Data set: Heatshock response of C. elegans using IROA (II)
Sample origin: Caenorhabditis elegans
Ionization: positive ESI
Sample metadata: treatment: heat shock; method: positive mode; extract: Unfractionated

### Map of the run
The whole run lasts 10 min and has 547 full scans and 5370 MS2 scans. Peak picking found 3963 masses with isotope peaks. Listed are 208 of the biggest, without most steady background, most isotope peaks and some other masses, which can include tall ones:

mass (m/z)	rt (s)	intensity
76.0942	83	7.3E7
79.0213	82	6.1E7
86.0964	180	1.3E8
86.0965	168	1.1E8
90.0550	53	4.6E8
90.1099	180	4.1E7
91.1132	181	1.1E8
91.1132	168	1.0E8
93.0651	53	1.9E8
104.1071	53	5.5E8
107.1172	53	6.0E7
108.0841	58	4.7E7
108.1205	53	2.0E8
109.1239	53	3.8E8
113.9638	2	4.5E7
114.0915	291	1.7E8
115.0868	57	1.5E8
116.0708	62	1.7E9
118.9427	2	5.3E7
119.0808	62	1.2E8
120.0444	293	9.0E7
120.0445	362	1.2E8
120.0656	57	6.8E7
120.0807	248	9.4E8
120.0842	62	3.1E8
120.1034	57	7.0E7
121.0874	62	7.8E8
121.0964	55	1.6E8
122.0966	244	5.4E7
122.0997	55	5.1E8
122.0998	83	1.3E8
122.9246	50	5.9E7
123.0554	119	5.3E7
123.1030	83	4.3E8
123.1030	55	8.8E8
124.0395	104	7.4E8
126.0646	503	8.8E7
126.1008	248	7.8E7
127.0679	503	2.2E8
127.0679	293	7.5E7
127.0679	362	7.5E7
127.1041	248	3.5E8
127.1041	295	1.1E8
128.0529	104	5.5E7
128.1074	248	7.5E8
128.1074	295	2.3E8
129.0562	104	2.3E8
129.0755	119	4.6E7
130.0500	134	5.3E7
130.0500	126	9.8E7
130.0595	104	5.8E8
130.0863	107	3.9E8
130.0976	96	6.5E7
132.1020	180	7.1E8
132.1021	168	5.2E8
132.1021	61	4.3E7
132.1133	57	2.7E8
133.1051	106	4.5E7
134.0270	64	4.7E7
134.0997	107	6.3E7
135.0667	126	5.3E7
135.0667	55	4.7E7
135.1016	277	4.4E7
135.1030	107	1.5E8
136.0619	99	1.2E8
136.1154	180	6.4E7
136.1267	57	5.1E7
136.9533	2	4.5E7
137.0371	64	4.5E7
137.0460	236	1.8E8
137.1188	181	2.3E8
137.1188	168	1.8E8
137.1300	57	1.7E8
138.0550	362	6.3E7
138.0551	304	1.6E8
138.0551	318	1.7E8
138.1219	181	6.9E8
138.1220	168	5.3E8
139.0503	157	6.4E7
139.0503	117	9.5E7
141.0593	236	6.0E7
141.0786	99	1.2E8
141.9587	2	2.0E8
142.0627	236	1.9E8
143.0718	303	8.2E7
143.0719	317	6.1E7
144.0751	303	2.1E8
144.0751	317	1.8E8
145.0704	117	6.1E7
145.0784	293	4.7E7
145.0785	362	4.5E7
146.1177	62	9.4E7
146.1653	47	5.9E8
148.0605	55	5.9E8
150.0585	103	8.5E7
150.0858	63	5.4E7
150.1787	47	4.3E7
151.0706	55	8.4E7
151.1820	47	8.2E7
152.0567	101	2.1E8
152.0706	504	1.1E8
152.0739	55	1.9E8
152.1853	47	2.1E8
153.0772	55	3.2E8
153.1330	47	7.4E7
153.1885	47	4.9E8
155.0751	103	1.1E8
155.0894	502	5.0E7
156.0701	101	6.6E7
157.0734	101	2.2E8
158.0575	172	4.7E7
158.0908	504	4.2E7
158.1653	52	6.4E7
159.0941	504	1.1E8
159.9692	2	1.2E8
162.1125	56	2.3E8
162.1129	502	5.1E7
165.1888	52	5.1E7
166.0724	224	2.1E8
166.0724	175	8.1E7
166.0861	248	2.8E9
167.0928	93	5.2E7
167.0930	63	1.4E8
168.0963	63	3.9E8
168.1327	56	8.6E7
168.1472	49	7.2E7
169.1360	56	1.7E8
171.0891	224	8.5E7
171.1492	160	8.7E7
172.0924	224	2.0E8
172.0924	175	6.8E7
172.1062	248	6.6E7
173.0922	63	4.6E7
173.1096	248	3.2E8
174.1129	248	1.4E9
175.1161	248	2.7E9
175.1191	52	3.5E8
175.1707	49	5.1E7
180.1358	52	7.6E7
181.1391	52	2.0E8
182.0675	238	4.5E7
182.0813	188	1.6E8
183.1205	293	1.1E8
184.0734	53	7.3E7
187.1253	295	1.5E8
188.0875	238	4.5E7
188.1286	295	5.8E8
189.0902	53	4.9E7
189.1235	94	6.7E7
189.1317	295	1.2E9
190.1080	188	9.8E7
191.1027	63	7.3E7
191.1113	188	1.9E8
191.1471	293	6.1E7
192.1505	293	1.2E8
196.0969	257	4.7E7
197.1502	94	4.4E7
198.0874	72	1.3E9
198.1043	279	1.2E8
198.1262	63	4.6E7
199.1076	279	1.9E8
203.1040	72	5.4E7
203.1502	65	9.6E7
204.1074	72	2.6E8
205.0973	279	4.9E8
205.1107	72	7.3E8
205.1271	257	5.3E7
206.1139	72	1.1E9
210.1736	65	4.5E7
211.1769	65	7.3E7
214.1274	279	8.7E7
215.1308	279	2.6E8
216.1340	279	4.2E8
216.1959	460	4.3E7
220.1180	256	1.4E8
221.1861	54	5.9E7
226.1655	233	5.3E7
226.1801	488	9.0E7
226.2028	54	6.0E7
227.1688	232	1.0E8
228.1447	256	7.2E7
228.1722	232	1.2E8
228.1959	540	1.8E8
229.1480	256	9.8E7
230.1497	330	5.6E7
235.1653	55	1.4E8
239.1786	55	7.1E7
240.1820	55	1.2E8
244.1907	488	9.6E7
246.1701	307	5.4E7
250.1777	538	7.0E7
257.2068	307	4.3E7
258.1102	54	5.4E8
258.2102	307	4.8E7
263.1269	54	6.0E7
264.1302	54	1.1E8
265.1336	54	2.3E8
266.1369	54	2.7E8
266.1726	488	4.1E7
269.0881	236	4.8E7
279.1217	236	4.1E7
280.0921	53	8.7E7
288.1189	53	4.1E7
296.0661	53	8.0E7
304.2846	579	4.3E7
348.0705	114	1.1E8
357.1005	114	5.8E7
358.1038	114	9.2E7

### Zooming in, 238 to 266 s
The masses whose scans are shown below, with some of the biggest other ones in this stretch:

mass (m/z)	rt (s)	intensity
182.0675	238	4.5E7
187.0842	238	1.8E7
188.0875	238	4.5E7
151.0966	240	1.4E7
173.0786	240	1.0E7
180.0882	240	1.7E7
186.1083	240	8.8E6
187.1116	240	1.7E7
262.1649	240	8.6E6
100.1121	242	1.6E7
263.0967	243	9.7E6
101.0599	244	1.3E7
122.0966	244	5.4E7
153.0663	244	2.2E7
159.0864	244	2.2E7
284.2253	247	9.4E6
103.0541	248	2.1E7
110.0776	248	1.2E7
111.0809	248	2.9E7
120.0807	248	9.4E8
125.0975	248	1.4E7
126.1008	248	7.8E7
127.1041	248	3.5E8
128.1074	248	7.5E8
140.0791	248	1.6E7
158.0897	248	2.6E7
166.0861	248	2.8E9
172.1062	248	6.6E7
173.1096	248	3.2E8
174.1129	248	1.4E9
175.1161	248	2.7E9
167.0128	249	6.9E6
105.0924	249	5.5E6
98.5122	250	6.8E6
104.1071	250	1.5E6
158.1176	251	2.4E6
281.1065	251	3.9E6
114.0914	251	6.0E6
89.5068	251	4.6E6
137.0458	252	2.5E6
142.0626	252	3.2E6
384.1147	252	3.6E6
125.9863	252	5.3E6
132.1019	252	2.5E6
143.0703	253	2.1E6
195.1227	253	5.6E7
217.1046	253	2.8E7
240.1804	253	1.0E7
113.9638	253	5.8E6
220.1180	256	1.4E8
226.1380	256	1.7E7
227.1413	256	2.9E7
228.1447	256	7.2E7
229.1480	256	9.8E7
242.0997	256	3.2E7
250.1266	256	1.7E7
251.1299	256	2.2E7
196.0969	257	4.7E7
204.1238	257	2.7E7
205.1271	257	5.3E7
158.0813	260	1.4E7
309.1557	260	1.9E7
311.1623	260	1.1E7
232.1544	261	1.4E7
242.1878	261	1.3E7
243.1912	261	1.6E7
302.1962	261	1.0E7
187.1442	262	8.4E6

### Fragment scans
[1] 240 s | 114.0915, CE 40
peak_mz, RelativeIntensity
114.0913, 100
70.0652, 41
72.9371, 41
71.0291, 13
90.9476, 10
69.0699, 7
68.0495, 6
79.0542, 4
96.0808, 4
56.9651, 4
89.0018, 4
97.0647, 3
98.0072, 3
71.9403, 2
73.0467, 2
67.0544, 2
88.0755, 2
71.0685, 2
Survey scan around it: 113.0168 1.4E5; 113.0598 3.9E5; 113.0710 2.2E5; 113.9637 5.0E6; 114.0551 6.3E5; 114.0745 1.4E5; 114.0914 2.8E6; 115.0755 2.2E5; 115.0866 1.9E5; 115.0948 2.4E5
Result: Ion formula C6H12NO+; adduct and structure open. The spectrum may be mixed.

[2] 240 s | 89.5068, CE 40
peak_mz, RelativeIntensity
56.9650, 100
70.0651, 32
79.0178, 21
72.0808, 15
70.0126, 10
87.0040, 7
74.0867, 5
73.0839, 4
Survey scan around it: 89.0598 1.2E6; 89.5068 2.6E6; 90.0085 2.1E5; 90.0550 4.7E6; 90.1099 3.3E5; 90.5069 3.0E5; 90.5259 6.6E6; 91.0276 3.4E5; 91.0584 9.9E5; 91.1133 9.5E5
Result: No confident match or formula. The spectrum may be mixed.

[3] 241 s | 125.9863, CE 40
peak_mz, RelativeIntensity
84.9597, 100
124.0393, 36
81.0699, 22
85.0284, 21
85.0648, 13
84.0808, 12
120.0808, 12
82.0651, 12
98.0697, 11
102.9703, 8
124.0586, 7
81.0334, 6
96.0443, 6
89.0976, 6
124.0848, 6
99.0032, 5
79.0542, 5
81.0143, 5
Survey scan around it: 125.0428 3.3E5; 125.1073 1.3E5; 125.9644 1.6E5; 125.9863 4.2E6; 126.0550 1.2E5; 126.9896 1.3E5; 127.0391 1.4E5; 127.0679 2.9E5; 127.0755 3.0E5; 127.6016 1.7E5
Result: Unassigned.

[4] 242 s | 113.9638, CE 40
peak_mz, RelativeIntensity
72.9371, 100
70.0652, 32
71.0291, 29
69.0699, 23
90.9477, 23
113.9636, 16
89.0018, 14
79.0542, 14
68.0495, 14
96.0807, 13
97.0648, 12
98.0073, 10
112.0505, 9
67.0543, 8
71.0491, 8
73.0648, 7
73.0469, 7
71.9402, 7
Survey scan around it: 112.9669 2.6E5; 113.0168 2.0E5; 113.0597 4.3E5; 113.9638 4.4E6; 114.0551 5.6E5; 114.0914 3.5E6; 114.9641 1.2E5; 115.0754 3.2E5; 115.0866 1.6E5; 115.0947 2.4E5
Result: Not annotated.

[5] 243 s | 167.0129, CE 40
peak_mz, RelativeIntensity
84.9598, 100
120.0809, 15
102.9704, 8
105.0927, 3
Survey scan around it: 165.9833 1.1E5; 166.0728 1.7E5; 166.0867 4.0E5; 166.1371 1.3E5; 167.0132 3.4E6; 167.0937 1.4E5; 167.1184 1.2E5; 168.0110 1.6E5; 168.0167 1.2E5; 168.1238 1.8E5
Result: Probably not a sample metabolite as such: calcium adduct ion, CaC5H7N2O2+. Confidence 0.86.

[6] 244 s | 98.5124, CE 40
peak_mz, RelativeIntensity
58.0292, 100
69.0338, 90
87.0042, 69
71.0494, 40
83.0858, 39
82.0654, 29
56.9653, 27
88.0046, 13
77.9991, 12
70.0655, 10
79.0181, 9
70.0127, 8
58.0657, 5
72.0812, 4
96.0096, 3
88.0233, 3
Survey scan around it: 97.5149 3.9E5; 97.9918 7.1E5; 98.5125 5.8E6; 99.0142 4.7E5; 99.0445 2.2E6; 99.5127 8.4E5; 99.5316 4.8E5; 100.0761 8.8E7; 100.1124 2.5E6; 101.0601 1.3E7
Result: No annotation.

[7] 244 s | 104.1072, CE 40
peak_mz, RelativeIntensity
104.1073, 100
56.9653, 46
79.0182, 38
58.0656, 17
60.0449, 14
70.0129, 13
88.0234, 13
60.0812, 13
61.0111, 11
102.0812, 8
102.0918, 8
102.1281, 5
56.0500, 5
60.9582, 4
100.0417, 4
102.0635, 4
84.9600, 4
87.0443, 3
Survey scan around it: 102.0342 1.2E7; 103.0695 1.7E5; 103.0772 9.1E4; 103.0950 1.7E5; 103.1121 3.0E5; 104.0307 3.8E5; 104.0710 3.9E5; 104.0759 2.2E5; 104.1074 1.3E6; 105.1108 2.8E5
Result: Losses from the precursor: C2H6O to 58.0656. Small ions: 102.0918 C5H12NO+, 60.0812 C3H10N+, 60.0449 C2H6NO+, 58.0656 C3H8N+.

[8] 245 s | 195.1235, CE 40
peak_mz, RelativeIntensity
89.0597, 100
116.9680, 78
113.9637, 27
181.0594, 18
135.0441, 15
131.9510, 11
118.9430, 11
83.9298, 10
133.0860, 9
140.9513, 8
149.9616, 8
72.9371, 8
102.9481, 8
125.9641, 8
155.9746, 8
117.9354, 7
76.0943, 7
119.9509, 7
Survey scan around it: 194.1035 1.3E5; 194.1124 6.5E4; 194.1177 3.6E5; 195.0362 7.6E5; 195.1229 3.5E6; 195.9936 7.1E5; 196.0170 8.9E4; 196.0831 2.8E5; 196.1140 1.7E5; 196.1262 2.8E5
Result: Small ions: 133.0860 C6H13O3+, 89.0597 C4H9O2+.

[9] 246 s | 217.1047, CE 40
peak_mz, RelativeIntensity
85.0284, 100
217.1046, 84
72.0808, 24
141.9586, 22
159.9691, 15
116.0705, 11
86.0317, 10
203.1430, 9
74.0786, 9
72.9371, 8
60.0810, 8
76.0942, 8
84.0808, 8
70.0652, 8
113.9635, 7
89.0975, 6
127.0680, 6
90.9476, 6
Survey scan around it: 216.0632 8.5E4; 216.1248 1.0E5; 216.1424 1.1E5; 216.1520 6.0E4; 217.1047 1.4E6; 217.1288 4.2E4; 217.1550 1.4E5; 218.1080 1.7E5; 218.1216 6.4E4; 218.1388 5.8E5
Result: Small ions: 84.0808 C5H10N+, 72.0808 C4H10N+, 70.0652 C4H8N+, 60.0810 C3H10N+.

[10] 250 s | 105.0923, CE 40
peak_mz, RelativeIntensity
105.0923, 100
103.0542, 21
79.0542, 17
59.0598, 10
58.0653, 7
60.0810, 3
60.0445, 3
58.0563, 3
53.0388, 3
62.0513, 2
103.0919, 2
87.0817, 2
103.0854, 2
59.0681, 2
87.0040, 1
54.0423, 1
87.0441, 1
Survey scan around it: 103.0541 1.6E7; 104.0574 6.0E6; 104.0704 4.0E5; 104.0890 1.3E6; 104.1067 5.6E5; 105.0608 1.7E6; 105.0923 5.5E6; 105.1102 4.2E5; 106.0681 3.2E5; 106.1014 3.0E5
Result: No confident match or formula.

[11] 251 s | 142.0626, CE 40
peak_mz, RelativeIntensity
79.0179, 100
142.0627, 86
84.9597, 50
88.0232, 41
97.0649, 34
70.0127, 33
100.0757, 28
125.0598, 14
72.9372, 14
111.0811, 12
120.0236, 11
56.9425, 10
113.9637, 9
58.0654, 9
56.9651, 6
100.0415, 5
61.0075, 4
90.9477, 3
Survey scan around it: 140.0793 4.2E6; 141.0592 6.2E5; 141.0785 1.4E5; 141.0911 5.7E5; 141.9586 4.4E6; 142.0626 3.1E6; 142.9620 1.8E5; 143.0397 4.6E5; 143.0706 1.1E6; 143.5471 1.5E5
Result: Ion formula C8H9NNa+; adduct and structure open. Another ion of the same compound would help confirm this. Some main peaks are unassigned, so the spectrum may be mixed. The spectrum may be mixed.

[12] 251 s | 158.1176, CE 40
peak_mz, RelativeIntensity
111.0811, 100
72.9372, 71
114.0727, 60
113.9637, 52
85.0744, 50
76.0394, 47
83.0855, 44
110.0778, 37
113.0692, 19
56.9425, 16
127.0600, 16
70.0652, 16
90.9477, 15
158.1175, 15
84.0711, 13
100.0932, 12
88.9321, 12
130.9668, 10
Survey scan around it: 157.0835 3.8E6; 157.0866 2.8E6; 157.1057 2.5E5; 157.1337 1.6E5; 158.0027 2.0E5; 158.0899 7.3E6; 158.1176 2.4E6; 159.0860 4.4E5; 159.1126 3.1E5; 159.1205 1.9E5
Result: Ion formula C8H16NO2+; adduct and structure open. Some main peaks are unassigned, so the spectrum may be mixed. The spectrum may be mixed.

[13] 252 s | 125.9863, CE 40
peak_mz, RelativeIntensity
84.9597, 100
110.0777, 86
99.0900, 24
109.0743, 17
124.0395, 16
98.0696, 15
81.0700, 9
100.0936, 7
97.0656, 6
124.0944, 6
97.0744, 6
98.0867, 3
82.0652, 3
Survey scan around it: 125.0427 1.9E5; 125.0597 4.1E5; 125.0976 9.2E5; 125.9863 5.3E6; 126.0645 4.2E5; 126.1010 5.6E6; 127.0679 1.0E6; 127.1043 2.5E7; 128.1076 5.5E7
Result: Not annotated. The spectrum may be mixed.

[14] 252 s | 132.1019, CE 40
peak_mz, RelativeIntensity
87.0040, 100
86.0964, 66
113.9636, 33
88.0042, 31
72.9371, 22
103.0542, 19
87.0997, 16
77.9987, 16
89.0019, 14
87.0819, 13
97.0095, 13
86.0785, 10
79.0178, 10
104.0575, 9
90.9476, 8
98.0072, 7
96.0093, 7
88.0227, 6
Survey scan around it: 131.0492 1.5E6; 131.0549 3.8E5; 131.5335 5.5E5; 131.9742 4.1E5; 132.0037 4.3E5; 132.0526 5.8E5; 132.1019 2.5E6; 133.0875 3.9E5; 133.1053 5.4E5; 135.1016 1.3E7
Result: Losses from the precursor: CH2O2 to 86.0964. Small ions: 86.0964 C5H12N+. The spectrum may be mixed.

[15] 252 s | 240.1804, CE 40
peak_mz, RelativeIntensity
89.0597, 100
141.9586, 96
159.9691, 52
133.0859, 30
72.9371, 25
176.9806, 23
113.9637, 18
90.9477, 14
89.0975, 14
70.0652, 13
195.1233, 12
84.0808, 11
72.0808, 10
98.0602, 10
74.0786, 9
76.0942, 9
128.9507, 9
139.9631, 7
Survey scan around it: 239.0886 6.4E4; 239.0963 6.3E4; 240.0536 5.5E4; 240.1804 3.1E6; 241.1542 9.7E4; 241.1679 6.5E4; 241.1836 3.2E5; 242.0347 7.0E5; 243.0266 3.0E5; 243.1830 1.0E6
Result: Best ion formula, uncertain: C10H26NO5+. The call may need more than this one scan. Some main peaks are unassigned, so the spectrum may be mixed.

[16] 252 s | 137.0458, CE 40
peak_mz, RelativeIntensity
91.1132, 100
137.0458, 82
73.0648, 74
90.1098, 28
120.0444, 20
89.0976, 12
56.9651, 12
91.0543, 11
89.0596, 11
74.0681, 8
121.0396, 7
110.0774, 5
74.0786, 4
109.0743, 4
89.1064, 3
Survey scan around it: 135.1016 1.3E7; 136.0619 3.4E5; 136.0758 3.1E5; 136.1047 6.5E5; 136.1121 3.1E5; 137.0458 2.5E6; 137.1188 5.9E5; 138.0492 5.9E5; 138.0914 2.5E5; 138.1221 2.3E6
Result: Small ions: 91.0543 C7H7+, 89.0596 C4H9O2+, 73.0648 C4H9O+.

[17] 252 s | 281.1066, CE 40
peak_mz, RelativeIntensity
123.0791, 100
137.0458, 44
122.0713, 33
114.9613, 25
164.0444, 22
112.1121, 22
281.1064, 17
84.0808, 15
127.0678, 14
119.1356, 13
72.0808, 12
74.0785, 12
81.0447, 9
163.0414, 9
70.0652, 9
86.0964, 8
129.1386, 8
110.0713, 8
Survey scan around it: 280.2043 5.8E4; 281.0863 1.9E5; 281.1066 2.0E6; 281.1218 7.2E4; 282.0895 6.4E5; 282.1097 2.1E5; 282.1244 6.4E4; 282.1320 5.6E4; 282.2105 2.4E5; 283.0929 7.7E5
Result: Fragment formulas: 137.0458 C5H5N4O+, 122.0713 C6H8N3+, 112.1121 C7H14N+, 84.0808 C5H10N+, 81.0447 C4H5N2+, 72.0808 C4H10N+. Tentatively Cc1ncc(Cn2c(C)c(CCO)sc2=O)c(N)n1 (C12H16N4O2S, [M+H]+). Confidence 0.68.
Possible structures for C12H16N4O2S [M+H]+ (probability): 0.68 Cc1ncc(Cn2c(C)c(CCO)sc2=O)c(N)n1; 0.32 none of these

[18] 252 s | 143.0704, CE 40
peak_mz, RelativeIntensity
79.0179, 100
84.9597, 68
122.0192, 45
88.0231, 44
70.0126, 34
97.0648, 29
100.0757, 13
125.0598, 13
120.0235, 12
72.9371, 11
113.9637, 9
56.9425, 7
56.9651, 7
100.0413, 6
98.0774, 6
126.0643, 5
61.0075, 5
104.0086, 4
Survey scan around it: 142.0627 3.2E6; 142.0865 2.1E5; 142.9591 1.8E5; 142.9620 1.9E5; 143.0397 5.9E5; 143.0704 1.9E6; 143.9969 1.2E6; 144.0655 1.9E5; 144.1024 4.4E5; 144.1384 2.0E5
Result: Best ion formula, uncertain: C7H11O3+. Some main peaks are unassigned, so the spectrum may be mixed.

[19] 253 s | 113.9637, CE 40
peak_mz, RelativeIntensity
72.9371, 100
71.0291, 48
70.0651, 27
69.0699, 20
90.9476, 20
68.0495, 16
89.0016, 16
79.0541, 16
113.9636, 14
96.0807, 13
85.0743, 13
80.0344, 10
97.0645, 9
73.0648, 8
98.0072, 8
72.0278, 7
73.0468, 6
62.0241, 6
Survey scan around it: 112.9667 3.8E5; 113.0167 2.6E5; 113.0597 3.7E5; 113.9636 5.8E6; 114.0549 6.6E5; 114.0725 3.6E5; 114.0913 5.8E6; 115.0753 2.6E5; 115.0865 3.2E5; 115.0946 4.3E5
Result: Not annotated. The spectrum may be mixed.

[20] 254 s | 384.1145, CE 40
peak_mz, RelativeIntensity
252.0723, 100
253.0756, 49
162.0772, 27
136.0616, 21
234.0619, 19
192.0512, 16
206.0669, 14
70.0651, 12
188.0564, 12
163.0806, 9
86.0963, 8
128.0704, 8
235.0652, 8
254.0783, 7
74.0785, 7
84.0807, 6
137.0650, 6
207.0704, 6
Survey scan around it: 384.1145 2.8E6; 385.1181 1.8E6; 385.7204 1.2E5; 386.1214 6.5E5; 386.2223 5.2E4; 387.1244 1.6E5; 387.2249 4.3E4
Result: Losses from the precursor: C5H8O4 to 252.0723. Small ions: 162.0772 C7H8N5+, 136.0616 C5H6N5+, 128.0704 C6H10NO2+, 86.0963 C5H12N+, 70.0651 C4H8N+.

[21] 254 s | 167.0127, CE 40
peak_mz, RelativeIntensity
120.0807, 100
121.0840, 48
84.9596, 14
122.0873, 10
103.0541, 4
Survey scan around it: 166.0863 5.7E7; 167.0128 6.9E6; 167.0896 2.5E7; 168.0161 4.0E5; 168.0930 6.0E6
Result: Probably not a sample metabolite as such: calcium adduct ion, CaC5H7N2O2+. This scan alone may not settle the call. Confidence 0.84. The spectrum may be mixed.

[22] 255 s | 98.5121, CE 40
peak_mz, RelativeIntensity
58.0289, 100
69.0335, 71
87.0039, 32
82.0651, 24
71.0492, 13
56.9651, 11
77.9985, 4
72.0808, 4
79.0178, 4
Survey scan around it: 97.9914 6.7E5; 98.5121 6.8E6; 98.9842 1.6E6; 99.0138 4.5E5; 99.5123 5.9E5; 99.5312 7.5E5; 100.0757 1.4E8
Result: Unknown.

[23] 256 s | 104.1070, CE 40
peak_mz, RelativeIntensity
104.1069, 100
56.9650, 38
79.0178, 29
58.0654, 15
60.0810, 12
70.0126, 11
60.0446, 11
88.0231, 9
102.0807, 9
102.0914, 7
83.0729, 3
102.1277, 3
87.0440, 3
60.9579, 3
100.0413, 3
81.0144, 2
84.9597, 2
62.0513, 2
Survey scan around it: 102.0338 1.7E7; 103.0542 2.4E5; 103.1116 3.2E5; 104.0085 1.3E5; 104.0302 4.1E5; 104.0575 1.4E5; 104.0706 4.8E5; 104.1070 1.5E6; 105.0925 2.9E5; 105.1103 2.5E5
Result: Best ion formula, uncertain: C5H14NO+. The call may need more than this one scan.

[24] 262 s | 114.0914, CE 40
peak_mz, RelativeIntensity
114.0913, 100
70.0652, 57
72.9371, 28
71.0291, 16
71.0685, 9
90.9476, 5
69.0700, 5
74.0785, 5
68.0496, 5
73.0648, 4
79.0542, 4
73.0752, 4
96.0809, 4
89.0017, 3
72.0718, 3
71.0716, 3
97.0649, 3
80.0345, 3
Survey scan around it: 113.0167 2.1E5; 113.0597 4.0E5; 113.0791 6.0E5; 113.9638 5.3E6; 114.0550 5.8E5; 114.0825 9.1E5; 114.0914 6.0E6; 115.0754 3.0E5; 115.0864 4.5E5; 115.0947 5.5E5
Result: Best ion formula, uncertain: C6H12NO+. This scan alone may not settle the call. Confidence 0.85. The spectrum may be mixed.

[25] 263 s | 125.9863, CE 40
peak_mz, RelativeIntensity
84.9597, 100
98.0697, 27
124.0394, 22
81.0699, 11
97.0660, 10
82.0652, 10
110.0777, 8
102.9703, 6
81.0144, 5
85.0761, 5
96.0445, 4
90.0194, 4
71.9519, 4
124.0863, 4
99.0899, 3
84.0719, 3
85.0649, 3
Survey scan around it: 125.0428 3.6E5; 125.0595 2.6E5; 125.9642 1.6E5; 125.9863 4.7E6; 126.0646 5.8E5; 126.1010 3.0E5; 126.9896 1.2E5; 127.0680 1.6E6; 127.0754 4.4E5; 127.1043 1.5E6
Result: Unknown.

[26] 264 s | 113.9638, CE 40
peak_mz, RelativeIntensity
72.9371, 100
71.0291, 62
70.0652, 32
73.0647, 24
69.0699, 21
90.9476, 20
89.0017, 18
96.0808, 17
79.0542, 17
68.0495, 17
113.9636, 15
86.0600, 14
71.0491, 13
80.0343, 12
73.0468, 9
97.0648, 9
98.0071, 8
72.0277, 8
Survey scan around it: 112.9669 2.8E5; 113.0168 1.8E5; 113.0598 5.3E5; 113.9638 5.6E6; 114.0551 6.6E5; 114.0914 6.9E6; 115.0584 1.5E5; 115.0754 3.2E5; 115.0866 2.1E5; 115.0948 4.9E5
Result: Unknown. The spectrum may be mixed.

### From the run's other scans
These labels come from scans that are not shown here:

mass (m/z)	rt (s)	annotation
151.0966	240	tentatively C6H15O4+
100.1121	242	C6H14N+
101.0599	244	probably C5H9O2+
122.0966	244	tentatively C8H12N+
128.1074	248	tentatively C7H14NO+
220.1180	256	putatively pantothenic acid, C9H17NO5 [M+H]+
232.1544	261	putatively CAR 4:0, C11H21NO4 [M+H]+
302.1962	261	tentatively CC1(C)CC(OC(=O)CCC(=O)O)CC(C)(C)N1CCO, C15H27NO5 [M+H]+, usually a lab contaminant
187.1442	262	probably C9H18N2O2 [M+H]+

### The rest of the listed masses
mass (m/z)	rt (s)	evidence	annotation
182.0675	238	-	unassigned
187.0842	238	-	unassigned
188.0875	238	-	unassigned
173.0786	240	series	probably a PEG-type polymer or detergent, one of a series with steps of C2H4O
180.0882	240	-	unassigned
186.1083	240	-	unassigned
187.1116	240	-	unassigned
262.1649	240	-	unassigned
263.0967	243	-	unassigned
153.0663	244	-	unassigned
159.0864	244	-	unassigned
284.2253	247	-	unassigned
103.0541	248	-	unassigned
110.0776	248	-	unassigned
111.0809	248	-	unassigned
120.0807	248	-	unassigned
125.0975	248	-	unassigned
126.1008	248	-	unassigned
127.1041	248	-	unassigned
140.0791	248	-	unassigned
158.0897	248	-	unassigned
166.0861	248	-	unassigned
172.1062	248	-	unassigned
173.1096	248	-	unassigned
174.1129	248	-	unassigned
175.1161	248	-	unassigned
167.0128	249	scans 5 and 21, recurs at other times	probably a calcium adduct ion (perhaps background, or a peak's tail)
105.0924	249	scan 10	unassigned
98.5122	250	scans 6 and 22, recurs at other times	unassigned (perhaps background, or a peak's tail)
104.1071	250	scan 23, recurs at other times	tentatively C5H14NO+ (perhaps background, or a peak's tail)
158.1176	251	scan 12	probably C8H16NO2+ (the spectrum may be mixed)
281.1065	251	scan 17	tentatively Cc1ncc(Cn2c(C)c(CCO)sc2=O)c(N)n1, C12H16N4O2S [M+H]+
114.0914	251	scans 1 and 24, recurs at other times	probably C6H12NO+ (the spectrum may be mixed) (perhaps background, or a peak's tail)
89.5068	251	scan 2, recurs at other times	unassigned (perhaps background, or a peak's tail)
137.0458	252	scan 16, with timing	probably an in-source fragment of the molecule that gives 281.1065 (tentatively Cc1ncc(Cn2c(C)c(CCO)sc2=O)c(N)n1)
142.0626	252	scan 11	probably C8H9NNa+ (the spectrum may be mixed)
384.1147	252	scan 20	unassigned
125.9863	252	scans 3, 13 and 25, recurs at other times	unassigned (perhaps background, or a peak's tail)
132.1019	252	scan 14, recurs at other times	unassigned (perhaps background, or a peak's tail)
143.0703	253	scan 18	tentatively C7H11O3+ (the spectrum may be mixed)
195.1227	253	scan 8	unassigned
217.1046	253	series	probably a PEG-type polymer or detergent, one of a series with steps of C2H4O
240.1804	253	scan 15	tentatively C10H26NO5+ (the spectrum may be mixed)
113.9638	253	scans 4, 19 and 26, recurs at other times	unassigned (perhaps background, or a peak's tail)
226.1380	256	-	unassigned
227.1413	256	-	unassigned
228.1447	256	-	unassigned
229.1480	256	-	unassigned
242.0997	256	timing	probably [M+Na]+ of the molecule that gives 220.1180 (putatively pantothenic acid)
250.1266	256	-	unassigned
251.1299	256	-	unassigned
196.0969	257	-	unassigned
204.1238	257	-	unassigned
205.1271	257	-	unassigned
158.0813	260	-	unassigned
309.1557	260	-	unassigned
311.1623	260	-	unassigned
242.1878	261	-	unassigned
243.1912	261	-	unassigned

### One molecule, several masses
- At 251 s, 2 masses probably come from one molecule, tentatively Cc1ncc(Cn2c(C)c(CCO)sc2=O)c(N)n1 (C12H16N4O2S): 281.1065 [M+H]+ and 137.0458 fragment.
- At 256 s, 2 masses probably come from one molecule, putatively pantothenic acid (C9H17NO5): 220.1180 [M+H]+ and 242.0997 [M+Na]+.